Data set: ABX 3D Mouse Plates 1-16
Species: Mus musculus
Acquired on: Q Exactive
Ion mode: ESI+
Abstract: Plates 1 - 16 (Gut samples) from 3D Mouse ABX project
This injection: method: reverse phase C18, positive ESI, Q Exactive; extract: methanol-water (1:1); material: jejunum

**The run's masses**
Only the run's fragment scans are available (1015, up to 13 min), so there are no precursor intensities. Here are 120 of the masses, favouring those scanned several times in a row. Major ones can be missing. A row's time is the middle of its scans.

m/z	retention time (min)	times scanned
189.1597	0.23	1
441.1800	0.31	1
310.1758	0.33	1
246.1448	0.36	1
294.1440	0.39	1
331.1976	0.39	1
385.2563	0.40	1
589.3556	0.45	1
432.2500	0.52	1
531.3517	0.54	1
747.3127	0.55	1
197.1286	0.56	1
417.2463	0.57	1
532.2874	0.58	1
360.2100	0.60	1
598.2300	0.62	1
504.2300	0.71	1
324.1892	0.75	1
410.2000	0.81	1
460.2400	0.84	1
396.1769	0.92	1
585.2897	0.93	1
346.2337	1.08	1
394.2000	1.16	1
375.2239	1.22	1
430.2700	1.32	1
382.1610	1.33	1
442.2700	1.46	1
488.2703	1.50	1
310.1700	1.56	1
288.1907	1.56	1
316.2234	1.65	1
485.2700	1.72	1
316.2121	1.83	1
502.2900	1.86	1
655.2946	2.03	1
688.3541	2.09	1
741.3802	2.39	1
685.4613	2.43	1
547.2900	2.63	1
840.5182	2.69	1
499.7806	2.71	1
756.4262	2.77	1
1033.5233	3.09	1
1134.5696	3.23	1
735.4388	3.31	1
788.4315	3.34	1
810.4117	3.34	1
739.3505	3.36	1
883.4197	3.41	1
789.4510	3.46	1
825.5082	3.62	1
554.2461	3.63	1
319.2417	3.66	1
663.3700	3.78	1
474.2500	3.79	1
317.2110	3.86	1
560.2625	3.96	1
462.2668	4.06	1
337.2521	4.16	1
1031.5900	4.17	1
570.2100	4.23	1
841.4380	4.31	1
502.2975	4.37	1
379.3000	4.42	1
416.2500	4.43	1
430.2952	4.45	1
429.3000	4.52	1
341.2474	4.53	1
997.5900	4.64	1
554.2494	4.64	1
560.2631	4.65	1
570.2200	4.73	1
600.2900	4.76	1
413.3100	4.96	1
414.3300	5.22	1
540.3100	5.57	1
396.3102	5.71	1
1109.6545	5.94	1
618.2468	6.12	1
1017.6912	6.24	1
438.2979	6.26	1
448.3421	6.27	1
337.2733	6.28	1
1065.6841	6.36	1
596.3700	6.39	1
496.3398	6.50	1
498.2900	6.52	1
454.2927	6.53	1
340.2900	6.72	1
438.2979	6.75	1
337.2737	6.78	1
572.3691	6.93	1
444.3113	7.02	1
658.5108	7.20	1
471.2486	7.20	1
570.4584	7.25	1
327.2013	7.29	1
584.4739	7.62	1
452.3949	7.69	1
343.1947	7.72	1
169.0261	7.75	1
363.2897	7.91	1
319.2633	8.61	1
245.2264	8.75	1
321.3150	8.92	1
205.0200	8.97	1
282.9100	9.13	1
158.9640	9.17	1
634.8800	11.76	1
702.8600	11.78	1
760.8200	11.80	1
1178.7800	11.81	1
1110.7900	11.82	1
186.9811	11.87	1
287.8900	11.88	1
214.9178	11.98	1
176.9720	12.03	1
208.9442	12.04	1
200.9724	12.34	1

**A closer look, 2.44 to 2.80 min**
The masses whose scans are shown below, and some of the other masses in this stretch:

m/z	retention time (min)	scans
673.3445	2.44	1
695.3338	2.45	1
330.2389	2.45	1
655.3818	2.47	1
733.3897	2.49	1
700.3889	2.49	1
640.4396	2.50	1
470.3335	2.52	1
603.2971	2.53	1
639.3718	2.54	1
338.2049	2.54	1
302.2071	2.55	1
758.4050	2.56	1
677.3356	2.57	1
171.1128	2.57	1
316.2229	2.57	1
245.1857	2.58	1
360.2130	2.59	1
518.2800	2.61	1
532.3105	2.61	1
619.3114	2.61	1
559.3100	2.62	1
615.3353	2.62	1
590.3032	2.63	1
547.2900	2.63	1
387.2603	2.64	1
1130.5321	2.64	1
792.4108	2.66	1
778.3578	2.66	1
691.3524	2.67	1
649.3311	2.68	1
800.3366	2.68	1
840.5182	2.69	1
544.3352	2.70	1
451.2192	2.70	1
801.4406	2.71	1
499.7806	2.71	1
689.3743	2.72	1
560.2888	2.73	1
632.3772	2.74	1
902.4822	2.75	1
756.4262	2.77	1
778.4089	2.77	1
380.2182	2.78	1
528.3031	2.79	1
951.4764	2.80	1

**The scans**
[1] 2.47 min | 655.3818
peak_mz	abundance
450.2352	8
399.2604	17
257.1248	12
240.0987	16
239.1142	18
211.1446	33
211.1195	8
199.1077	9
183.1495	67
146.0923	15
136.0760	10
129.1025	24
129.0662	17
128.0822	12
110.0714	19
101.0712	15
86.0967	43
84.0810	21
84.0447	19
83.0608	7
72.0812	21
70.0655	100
Fragments with one fitting formula: 146.0923 C5H12N3O2+, 136.0760 C8H10NO+, 129.0662 C5H9N2O2+, 128.0822 C5H10N3O+, 110.0714 C5H8N3+, 101.0712 C4H9N2O+, 86.0967 C5H12N+, 84.0810 C5H10N+, 84.0447 C4H6NO+, 83.0608 C4H7N2+, 72.0812 C4H10N+, 70.0655 C4H8N+. Ranked ion formulas (unconfirmed): C34H51N6O7+ 0.10.

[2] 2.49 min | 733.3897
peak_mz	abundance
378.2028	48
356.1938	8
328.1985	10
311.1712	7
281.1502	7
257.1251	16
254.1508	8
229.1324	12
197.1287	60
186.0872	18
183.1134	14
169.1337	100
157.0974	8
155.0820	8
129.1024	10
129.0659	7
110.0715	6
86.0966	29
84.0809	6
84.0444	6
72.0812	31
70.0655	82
Fragments with one fitting formula: 169.1337 C9H17N2O+, 157.0974 C7H13N2O2+, 155.0820 C7H11N2O2+, 129.0659 C5H9N2O2+, 110.0715 C5H8N3+, 86.0966 C5H12N+, 84.0809 C5H10N+, 84.0444 C4H6NO+, 72.0812 C4H10N+, 70.0655 C4H8N+. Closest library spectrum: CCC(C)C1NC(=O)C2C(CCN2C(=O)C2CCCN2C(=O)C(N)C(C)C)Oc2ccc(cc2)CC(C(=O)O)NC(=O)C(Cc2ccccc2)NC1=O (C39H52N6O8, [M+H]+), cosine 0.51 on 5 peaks; too weak to name it.

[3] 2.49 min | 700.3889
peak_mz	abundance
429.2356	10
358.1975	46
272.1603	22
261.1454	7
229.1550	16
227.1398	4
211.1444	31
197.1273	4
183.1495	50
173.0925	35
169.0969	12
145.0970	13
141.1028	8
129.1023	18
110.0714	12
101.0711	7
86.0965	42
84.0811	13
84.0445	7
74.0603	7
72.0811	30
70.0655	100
Ion C31H54N7O11+, likely [M+H]+ of C31H53N7O11; structure open. Confidence 0.78.
Peaks: 429.2356: C19H33N4O7+; 272.1603: C12H22N3O4+; 229.1550: C11H21N2O3+; 211.1444: C11H19N2O2+; 183.1495: C10H19N2O+; 173.0925: C7H13N2O3+; 169.0969: C8H13N2O2+; 145.0970: C6H13N2O2+; 141.1028: C7H13N2O+; 110.0714: C5H8N3+; 101.0711: C4H9N2O+; 86.0965: C5H12N+; 84.0811: C5H10N+; 84.0445: C4H6NO+; 74.0603: C3H8NO+; 72.0811: C4H10N+; 70.0655: C4H8N+
Candidates for C31H53N7O11 [M+H]+, with the chance of each: CC(C)CC(NC(=O)C1CCCN1C(=O)C(C)NC(=O)C(NC(=O)C(C)NC(=O)C(N)C(C)O)C(C)C)C(=O)NC(CCC(=O)O)C(=O)O (in silico), p=0.13; not listed, p=0.87

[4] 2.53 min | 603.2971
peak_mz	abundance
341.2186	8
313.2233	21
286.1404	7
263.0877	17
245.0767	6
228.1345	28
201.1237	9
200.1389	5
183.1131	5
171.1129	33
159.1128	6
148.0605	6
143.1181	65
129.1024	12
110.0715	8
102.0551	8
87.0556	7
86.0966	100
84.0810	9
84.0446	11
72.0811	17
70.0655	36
Tentative composition C25H43N6O11+. Confidence 0.71.
Peaks: 313.2233: C15H29N4O3+; 286.1404: C12H20N3O5+; 263.0877: C9H15N2O7+; 245.0767: C9H13N2O6+; 228.1345: C10H18N3O3+; 201.1237: C9H17N2O3+; 200.1389: C9H18N3O2+; 183.1131: C9H15N2O2+; 171.1129: C8H15N2O2+; 159.1128: C7H15N2O2+; 148.0605: C5H10NO4+; 143.1181: C7H15N2O+; 110.0715: C5H8N3+; 102.0551: C4H8NO2+; 87.0556: C3H7N2O+; 86.0966: C5H12N+; 84.0810: C5H10N+; 84.0446: C4H6NO+; 72.0811: C4H10N+; 70.0655: C4H8N+

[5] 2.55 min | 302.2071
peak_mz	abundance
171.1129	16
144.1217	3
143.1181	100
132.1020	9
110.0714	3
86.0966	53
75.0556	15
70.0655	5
Ion C14H28N3O4+, likely [M+H]+ of C14H27N3O4; structure open. Confidence 0.99.
Peaks: 171.1129: C8H15N2O2+; 143.1181: C7H15N2O+; 132.1020: C6H14NO2+; 86.0966: C5H12N+; 75.0556: C2H7N2O+; 70.0655: C4H8N+
Candidates for C14H27N3O4 [M+H]+, with the chance of each: Gly-Ile-Ile, CCC(C)C(NC(=O)C(NC(=O)CN)C(C)CC)C(=O)O, p=0.17; Gly-Leu-Ile, CCC(C)C(NC(=O)C(CC(C)C)NC(=O)CN)C(=O)O, p=0.05; Gly-Ile-Leu, CCC(C)C(NC(=O)CN)C(=O)NC(CC(C)C)C(=O)O, p=0.04; not listed, p=0.74

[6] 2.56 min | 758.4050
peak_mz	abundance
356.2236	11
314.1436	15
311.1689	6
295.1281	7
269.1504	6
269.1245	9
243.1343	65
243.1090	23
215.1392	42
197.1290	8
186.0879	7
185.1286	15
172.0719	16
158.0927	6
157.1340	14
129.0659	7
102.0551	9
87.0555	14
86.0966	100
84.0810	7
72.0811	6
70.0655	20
Ion C32H56N9O12+, likely [M+H]+ of C32H55N9O12; structure open. Confidence 0.85.
Peaks: 356.2236: C22H30NO3+; 243.1343: C11H19N2O4+; 243.1090: C9H15N4O4+; 215.1392: C10H19N2O3+; 197.1290: C10H17N2O2+; 186.0879: C7H12N3O3+; 185.1286: C9H17N2O2+; 172.0719: C6H10N3O3+; 158.0927: C6H12N3O2+; 157.1340: C8H17N2O+; 129.0659: C5H9N2O2+; 102.0551: C4H8NO2+; 87.0555: C3H7N2O+; 86.0966: C5H12N+; 84.0810: C5H10N+; 72.0811: C4H10N+; 70.0655: C4H8N+

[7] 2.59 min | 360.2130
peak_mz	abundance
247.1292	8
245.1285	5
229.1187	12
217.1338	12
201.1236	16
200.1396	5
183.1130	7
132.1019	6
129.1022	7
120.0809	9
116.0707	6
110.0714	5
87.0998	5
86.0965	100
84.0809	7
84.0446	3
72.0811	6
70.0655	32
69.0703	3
Ion C16H30N3O6+, likely [M+H]+ of C16H29N3O6; structure open. Confidence 0.97.
Peaks: 247.1292: C10H19N2O5+; 245.1285: C14H17N2O2+; 229.1187: C10H17N2O4+; 217.1338: C13H17N2O+; 201.1236: C9H17N2O3+; 200.1396: C9H18N3O2+; 183.1130: C9H15N2O2+; 132.1019: C6H14NO2+; 120.0809: C8H10N+; 116.0707: C5H10NO2+; 110.0714: C5H8N3+; 86.0965: C5H12N+; 84.0809: C5H10N+; 72.0811: C4H10N+; 70.0655: C4H8N+
Candidates for C16H29N3O6 [M+H]+, with the chance of each: Ile-Asp-Ile, CCC(C)C(N)C(=O)NC(CC(=O)O)C(=O)NC(C(=O)O)C(C)CC, p=0.13; Leu-Asp-Ile, CCC(C)C(NC(=O)C(CC(=O)O)NC(=O)C(N)CC(C)C)C(=O)O, p=0.08; Ile-Asp-Leu, CCC(C)C(N)C(=O)NC(CC(=O)O)C(=O)NC(CC(C)C)C(=O)O, p=0.06; Leu-Asp-Leu, CC(C)CC(N)C(=O)NC(CC(=O)O)C(=O)NC(CC(C)C)C(=O)O, p=0.06; not listed, p=0.67

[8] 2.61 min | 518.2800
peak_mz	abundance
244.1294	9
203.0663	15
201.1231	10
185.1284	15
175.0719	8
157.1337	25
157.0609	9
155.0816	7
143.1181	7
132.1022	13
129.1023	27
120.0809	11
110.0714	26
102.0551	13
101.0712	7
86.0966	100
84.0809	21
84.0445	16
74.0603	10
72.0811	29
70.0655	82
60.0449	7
Ion C22H40N5O9+, likely [M+H]+ of C22H39N5O9; structure open. A better scan would help confirm this. Confidence 0.76.
Peaks: 244.1294: C10H18N3O4+; 203.0663: C7H11N2O5+; 201.1231: C9H17N2O3+; 185.1284: C9H17N2O2+; 175.0719: C6H11N2O4+; 157.1337: C8H17N2O+; 157.0609: C6H9N2O3+; 155.0816: C7H11N2O2+; 143.1181: C7H15N2O+; 132.1022: C6H14NO2+; 120.0809: C8H10N+; 110.0714: C5H8N3+; 102.0551: C4H8NO2+; 101.0712: C4H9N2O+; 86.0966: C5H12N+; 84.0809: C5H10N+; 84.0445: C4H6NO+; 74.0603: C3H8NO+; 72.0811: C4H10N+; 70.0655: C4H8N+; 60.0449: C2H6NO+

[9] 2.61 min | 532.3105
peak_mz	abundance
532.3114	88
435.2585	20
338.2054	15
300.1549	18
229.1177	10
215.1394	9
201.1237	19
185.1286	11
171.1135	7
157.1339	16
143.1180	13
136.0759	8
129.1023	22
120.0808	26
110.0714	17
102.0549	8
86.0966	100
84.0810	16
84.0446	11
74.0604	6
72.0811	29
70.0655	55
Ion C25H43N5NaO6+, likely [M+Na]+ of C25H43N5O6; structure open. Confidence 0.74.
Peaks: 532.3114: C25H43N5NaO6+ precursor; 435.2585: C20H36N4NaO5+; 338.2054: C15H29N3NaO4+; 300.1549: C13H22N3O5+; 229.1177: C10H17N2O4+; 215.1394: C10H19N2O3+; 201.1237: C9H17N2O3+; 185.1286: C9H17N2O2+; 171.1135: C8H15N2O2+; 157.1339: C8H17N2O+; 143.1180: C7H15N2O+; 136.0759: C8H10NO+; 120.0808: C8H10N+; 110.0714: C5H8N3+; 102.0549: C4H8NO2+; 86.0966: C5H12N+; 84.0810: C5H10N+; 84.0446: C4H6NO+; 74.0604: C3H8NO+; 72.0811: C4H10N+; 70.0655: C4H8N+

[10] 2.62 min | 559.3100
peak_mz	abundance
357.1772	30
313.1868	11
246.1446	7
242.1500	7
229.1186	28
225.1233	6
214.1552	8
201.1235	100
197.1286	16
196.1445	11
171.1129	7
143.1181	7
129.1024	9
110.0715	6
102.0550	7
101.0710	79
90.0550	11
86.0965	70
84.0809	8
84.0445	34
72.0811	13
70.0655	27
Ion C24H43N6O9+, likely [M+H]+ of C24H42N6O9; structure open. Confidence 0.81.
Peaks: 357.1772: C15H25N4O6+; 246.1446: C10H20N3O4+; 242.1500: C11H20N3O3+; 229.1186: C10H17N2O4+; 225.1233: C11H17N2O3+; 214.1552: C10H20N3O2+; 201.1235: C9H17N2O3+; 197.1286: C10H17N2O2+; 196.1445: C10H18N3O+; 171.1129: C8H15N2O2+; 143.1181: C7H15N2O+; 110.0715: C5H8N3+; 102.0550: C4H8NO2+; 101.0710: C4H9N2O+; 90.0550: C3H8NO2+; 86.0965: C5H12N+; 84.0809: C5H10N+; 84.0445: C4H6NO+; 72.0811: C4H10N+; 70.0655: C4H8N+
Candidates for C24H42N6O9 [M+H]+, with the chance of each: CC(C)CC(NC(=O)C(N)CC(=O)O)C(=O)NC(CCC(N)=O)C(=O)NC(CC(C)C)C(=O)NC(C)C(=O)O (in silico), p=0.10; not listed, p=0.90

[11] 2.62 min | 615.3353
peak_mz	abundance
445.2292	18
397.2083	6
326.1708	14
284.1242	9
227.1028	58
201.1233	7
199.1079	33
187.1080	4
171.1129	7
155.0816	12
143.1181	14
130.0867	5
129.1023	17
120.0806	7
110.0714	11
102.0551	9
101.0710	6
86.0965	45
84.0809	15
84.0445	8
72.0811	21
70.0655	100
Fragments with one fitting formula: 171.1129 C8H15N2O2+, 155.0816 C7H11N2O2+, 143.1181 C7H15N2O+, 120.0806 C8H10N+, 110.0714 C5H8N3+, 102.0551 C4H8NO2+, 101.0710 C4H9N2O+, 86.0965 C5H12N+, 84.0809 C5H10N+, 84.0445 C4H6NO+, 72.0811 C4H10N+, 70.0655 C4H8N+. Ranked ion formulas (unconfirmed): C27H47N6O10+ 0.37.

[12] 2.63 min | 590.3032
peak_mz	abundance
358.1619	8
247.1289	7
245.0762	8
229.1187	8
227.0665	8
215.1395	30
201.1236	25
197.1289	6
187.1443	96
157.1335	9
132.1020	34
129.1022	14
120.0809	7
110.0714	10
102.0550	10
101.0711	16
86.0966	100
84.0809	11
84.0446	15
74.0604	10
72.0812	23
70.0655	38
Tentative composition C29H44N5O6S+. This spectrum alone may not be enough to confirm it. Confidence 0.69.
Peaks: 247.1289: C10H19N2O5+; 245.0762: C9H13N2O6+; 229.1187: C10H17N2O4+; 227.0665: C9H11N2O5+; 215.1395: C10H19N2O3+; 201.1236: C9H17N2O3+; 197.1289: C10H17N2O2+; 187.1443: C9H19N2O2+; 157.1335: C8H17N2O+; 132.1020: C6H14NO2+; 120.0809: C8H10N+; 110.0714: C5H8N3+; 102.0550: C4H8NO2+; 101.0711: C4H9N2O+; 86.0966: C5H12N+; 84.0809: C5H10N+; 84.0446: C4H6NO+; 74.0604: C3H8NO+; 72.0812: C4H10N+; 70.0655: C4H8N+

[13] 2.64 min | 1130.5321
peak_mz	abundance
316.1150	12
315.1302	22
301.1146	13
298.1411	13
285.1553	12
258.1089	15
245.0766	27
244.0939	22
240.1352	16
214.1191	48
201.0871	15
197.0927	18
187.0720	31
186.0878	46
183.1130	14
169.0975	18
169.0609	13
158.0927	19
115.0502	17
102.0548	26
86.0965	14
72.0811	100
Fragments with one fitting formula: 169.0975 C8H13N2O2+, 169.0609 C7H9N2O3+, 158.0927 C6H12N3O2+, 115.0502 C4H7N2O2+, 102.0548 C4H8NO2+, 86.0965 C5H12N+, 72.0811 C4H10N+.

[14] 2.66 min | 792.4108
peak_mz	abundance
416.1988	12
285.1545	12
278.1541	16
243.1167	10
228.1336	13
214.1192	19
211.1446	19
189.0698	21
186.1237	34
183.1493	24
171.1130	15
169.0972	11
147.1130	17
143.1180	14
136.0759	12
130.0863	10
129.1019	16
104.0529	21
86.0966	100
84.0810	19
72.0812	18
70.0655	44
Tentative composition C33H62N9O9S2+. Confidence 0.71.
Peaks: 285.1545: C11H25O8+; 228.1336: C10H18N3O3+; 186.1237: C8H16N3O2+; 183.1493: C10H19N2O+; 171.1130: C8H15N2O2+; 147.1130: C6H15N2O2+; 143.1180: C7H15N2O+; 136.0759: C8H10NO+; 130.0863: C6H12NO2+; 104.0529: C4H10NS+; 86.0966: C5H12N+; 84.0810: C5H10N+; 72.0812: C4H10N+; 70.0655: C4H8N+

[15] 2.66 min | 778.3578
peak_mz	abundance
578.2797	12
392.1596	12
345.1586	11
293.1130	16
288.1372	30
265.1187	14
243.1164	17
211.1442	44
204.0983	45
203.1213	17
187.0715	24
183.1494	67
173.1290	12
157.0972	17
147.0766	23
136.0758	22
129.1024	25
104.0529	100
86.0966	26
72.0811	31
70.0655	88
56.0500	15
Fragments with one fitting formula: 173.1290 C8H17N2O2+, 157.0972 C7H13N2O2+, 147.0766 C5H11N2O3+, 136.0758 C8H10NO+, 86.0966 C5H12N+, 72.0811 C4H10N+, 70.0655 C4H8N+, 56.0500 C3H6N+.

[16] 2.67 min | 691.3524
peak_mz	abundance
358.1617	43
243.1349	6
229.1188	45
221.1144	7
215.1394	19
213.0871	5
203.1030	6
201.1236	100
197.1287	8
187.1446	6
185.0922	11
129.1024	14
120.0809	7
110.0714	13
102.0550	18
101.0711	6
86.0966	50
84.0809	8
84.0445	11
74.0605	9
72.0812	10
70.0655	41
Ion C29H51N6O13+, likely [M+H]+ of C29H50N6O13; structure open. Confidence 0.82.
Peaks: 358.1617: C15H24N3O7+; 229.1188: C10H17N2O4+; 215.1394: C10H19N2O3+; 213.0871: C9H13N2O4+; 203.1030: C8H15N2O4+; 201.1236: C9H17N2O3+; 197.1287: C10H17N2O2+; 187.1446: C9H19N2O2+; 185.0922: C8H13N2O3+; 120.0809: C8H10N+; 110.0714: C5H8N3+; 102.0550: C4H8NO2+; 101.0711: C4H9N2O+; 86.0966: C5H12N+; 84.0809: C5H10N+; 84.0445: C4H6NO+; 74.0605: C3H8NO+; 72.0812: C4H10N+; 70.0655: C4H8N+

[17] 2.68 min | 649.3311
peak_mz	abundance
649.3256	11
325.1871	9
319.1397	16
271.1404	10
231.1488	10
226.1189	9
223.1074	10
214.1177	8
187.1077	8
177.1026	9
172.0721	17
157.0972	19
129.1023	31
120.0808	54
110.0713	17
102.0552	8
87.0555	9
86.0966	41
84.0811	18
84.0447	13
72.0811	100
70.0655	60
Ion C29H45N8O9+, likely [M+H]+ of C29H44N8O9; structure open. Confidence 0.84.
Peaks: 649.3256: C29H45N8O9+ precursor; 271.1404: C11H19N4O4+; 231.1488: C14H19N2O+; 226.1189: C10H16N3O3+; 223.1074: C11H15N2O3+; 187.1077: C8H15N2O3+; 177.1026: C10H13N2O+; 172.0721: C6H10N3O3+; 157.0972: C7H13N2O2+; 120.0808: C8H10N+; 110.0713: C5H8N3+; 102.0552: C4H8NO2+; 87.0555: C3H7N2O+; 86.0966: C5H12N+; 84.0811: C5H10N+; 84.0447: C4H6NO+; 72.0811: C4H10N+; 70.0655: C4H8N+

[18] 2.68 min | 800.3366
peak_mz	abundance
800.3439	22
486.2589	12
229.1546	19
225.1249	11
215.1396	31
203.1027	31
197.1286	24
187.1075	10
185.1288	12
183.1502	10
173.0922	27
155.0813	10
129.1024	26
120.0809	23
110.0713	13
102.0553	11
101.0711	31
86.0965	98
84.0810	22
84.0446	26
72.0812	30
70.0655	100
Fragments with one fitting formula: 173.0922 C7H13N2O3+, 155.0813 C7H11N2O2+, 120.0809 C8H10N+, 110.0713 C5H8N3+, 102.0553 C4H8NO2+, 101.0711 C4H9N2O+, 86.0965 C5H12N+, 84.0810 C5H10N+, 84.0446 C4H6NO+, 72.0812 C4H10N+, 70.0655 C4H8N+.

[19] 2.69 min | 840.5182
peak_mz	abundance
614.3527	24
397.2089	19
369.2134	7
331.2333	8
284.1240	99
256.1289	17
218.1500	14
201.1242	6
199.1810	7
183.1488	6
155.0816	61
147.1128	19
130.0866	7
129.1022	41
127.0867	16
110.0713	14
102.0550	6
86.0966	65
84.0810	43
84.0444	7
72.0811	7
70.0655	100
Ion C39H70N9O11+, likely [M+H]+ of C39H69N9O11; structure open. Confidence 0.74.
Peaks: 331.2333: C15H31N4O4+; 284.1240: C12H18N3O5+; 256.1289: C11H18N3O4+; 218.1500: C9H20N3O3+; 201.1242: C9H17N2O3+; 199.1810: C11H23N2O+; 183.1488: C10H19N2O+; 155.0816: C7H11N2O2+; 147.1128: C6H15N2O2+; 130.0866: C6H12NO2+; 127.0867: C6H11N2O+; 110.0713: C5H8N3+; 102.0550: C4H8NO2+; 86.0966: C5H12N+; 84.0810: C5H10N+; 84.0444: C4H6NO+; 72.0811: C4H10N+; 70.0655: C4H8N+

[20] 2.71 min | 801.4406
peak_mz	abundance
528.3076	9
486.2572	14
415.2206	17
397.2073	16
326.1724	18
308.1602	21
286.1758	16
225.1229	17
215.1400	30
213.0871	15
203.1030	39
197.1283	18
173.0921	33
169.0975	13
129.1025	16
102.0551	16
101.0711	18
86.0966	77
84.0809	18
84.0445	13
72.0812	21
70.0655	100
Fragments with one fitting formula: 173.0921 C7H13N2O3+, 169.0975 C8H13N2O2+, 102.0551 C4H8NO2+, 101.0711 C4H9N2O+, 86.0966 C5H12N+, 84.0809 C5H10N+, 84.0445 C4H6NO+, 72.0812 C4H10N+, 70.0655 C4H8N+.

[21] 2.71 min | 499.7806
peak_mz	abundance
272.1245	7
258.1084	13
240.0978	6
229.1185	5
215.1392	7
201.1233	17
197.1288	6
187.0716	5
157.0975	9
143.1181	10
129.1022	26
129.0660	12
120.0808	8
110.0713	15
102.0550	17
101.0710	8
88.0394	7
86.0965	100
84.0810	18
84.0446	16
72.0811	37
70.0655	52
Fragments with one fitting formula: 157.0975 C7H13N2O2+, 143.1181 C7H15N2O+, 129.0660 C5H9N2O2+, 120.0808 C8H10N+, 110.0713 C5H8N3+, 102.0550 C4H8NO2+, 101.0710 C4H9N2O+, 88.0394 C3H6NO2+, 86.0965 C5H12N+, 84.0810 C5H10N+, 84.0446 C4H6NO+, 72.0811 C4H10N+, 70.0655 C4H8N+.

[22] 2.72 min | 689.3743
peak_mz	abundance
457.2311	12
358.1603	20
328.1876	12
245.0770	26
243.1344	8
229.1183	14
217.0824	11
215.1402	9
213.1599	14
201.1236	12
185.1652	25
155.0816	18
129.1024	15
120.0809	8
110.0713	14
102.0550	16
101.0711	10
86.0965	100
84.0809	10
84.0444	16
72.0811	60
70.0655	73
Tentative composition C30H53N6O12+. Confidence 0.66.
Peaks: 328.1876: C15H26N3O5+; 245.0770: C9H13N2O6+; 243.1344: C11H19N2O4+; 229.1183: C10H17N2O4+; 217.0824: C8H13N2O5+; 215.1402: C10H19N2O3+; 213.1599: C11H21N2O2+; 201.1236: C9H17N2O3+; 185.1652: C10H21N2O+; 155.0816: C7H11N2O2+; 120.0809: C8H10N+; 110.0713: C5H8N3+; 102.0550: C4H8NO2+; 101.0711: C4H9N2O+; 86.0965: C5H12N+; 84.0809: C5H10N+; 84.0444: C4H6NO+; 72.0811: C4H10N+; 70.0655: C4H8N+

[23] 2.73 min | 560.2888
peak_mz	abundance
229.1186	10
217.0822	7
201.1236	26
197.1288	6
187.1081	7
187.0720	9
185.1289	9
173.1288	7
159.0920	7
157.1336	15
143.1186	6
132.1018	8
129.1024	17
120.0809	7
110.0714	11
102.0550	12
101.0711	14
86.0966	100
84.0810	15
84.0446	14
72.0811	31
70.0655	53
Fragments with one fitting formula: 173.1288 C8H17N2O2+, 159.0920 C10H11N2+, 157.1336 C8H17N2O+, 143.1186 C7H15N2O+, 132.1018 C6H14NO2+, 120.0809 C8H10N+, 110.0714 C5H8N3+, 102.0550 C4H8NO2+, 101.0711 C4H9N2O+, 86.0966 C5H12N+, 84.0810 C5H10N+, 84.0446 C4H6NO+, 72.0811 C4H10N+, 70.0655 C4H8N+.

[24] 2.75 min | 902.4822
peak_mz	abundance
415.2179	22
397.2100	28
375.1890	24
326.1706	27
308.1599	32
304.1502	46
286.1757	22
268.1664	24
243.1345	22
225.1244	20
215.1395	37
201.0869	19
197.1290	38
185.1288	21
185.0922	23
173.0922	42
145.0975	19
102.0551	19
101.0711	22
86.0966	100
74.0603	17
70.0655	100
Tentative composition C39H68N9O15+. Confidence 0.66.
Peaks: 326.1706: C15H24N3O5+; 308.1599: C15H22N3O4+; 304.1502: C12H22N3O6+; 286.1757: C13H24N3O4+; 268.1664: C13H22N3O3+; 225.1244: C11H17N2O3+; 215.1395: C10H19N2O3+; 201.0869: C8H13N2O4+; 197.1290: C10H17N2O2+; 185.1288: C9H17N2O2+; 185.0922: C8H13N2O3+; 173.0922: C7H13N2O3+; 145.0975: C6H13N2O2+; 102.0551: C4H8NO2+; 101.0711: C4H9N2O+; 86.0966: C5H12N+; 74.0603: C3H8NO+; 70.0655: C4H8N+

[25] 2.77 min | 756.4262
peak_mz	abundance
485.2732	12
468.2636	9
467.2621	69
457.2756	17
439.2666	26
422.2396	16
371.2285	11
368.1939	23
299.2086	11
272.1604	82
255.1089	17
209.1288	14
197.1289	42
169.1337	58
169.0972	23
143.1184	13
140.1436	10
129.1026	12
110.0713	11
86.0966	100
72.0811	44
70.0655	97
Fragments with one fitting formula: 169.1337 C9H17N2O+, 169.0972 C8H13N2O2+, 143.1184 C7H15N2O+, 140.1436 C9H18N+, 110.0713 C5H8N3+, 86.0966 C5H12N+, 72.0811 C4H10N+, 70.0655 C4H8N+.

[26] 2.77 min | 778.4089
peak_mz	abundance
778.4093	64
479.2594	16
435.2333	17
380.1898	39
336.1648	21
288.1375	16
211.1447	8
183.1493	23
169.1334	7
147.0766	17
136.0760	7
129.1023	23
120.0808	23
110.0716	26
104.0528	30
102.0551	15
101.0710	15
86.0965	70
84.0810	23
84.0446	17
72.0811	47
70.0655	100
Fragments with one fitting formula: 169.1334 C9H17N2O+, 147.0766 C5H11N2O3+, 136.0760 C8H10NO+, 120.0808 C8H10N+, 110.0716 C5H8N3+, 102.0551 C4H8NO2+, 101.0710 C4H9N2O+, 86.0965 C5H12N+, 84.0810 C5H10N+, 84.0446 C4H6NO+, 72.0811 C4H10N+, 70.0655 C4H8N+.

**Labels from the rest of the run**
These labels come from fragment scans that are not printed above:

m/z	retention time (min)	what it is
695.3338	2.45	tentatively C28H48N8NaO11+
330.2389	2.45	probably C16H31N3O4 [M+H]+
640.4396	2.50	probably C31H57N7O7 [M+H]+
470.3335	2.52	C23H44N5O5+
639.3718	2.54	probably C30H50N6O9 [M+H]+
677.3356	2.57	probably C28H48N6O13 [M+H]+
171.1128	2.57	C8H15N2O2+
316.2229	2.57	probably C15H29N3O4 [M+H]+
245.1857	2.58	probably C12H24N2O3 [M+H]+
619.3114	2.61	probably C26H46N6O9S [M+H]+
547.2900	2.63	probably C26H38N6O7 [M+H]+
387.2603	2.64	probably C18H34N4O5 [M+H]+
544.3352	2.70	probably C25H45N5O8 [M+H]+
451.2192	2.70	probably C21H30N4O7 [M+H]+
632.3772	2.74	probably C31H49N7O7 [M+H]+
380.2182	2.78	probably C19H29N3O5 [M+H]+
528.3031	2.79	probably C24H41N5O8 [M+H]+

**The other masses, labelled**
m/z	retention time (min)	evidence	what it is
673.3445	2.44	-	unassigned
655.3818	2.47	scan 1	unassigned
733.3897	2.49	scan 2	unassigned
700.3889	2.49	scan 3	probably C31H53N7O11 [M+H]+
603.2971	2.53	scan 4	tentatively C25H43N6O11+
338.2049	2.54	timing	probably [M+Na]+ of the molecule that gives 316.2229 (C15H29N3O4)
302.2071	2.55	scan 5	probably C14H27N3O4 [M+H]+
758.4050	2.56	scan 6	probably C32H55N9O12 [M+H]+
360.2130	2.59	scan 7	probably C16H29N3O6 [M+H]+
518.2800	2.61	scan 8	probably C22H39N5O9 [M+H]+
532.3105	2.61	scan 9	probably C25H43N5O6 [M+Na]+
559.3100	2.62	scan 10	probably C24H42N6O9 [M+H]+
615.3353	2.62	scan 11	unassigned
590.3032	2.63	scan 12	tentatively C29H44N5O6S+
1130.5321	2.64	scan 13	unassigned
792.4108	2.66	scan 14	tentatively C33H62N9O9S2+
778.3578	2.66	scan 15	unassigned
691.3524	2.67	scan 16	probably C29H50N6O13 [M+H]+
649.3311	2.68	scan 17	probably C29H44N8O9 [M+H]+
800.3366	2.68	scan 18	unassigned
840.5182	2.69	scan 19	probably C39H69N9O11 [M+H]+
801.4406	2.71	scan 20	unassigned
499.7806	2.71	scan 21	unassigned
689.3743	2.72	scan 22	tentatively C30H53N6O12+
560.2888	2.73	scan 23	unassigned
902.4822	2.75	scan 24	tentatively C39H68N9O15+
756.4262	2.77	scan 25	unassigned
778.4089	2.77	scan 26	unassigned
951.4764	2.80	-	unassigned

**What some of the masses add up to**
- At 2.57 min, 2 masses probably come from one molecule, C15H29N3O4: 316.2229 [M+H]+ and 338.2049 [M+Na]+.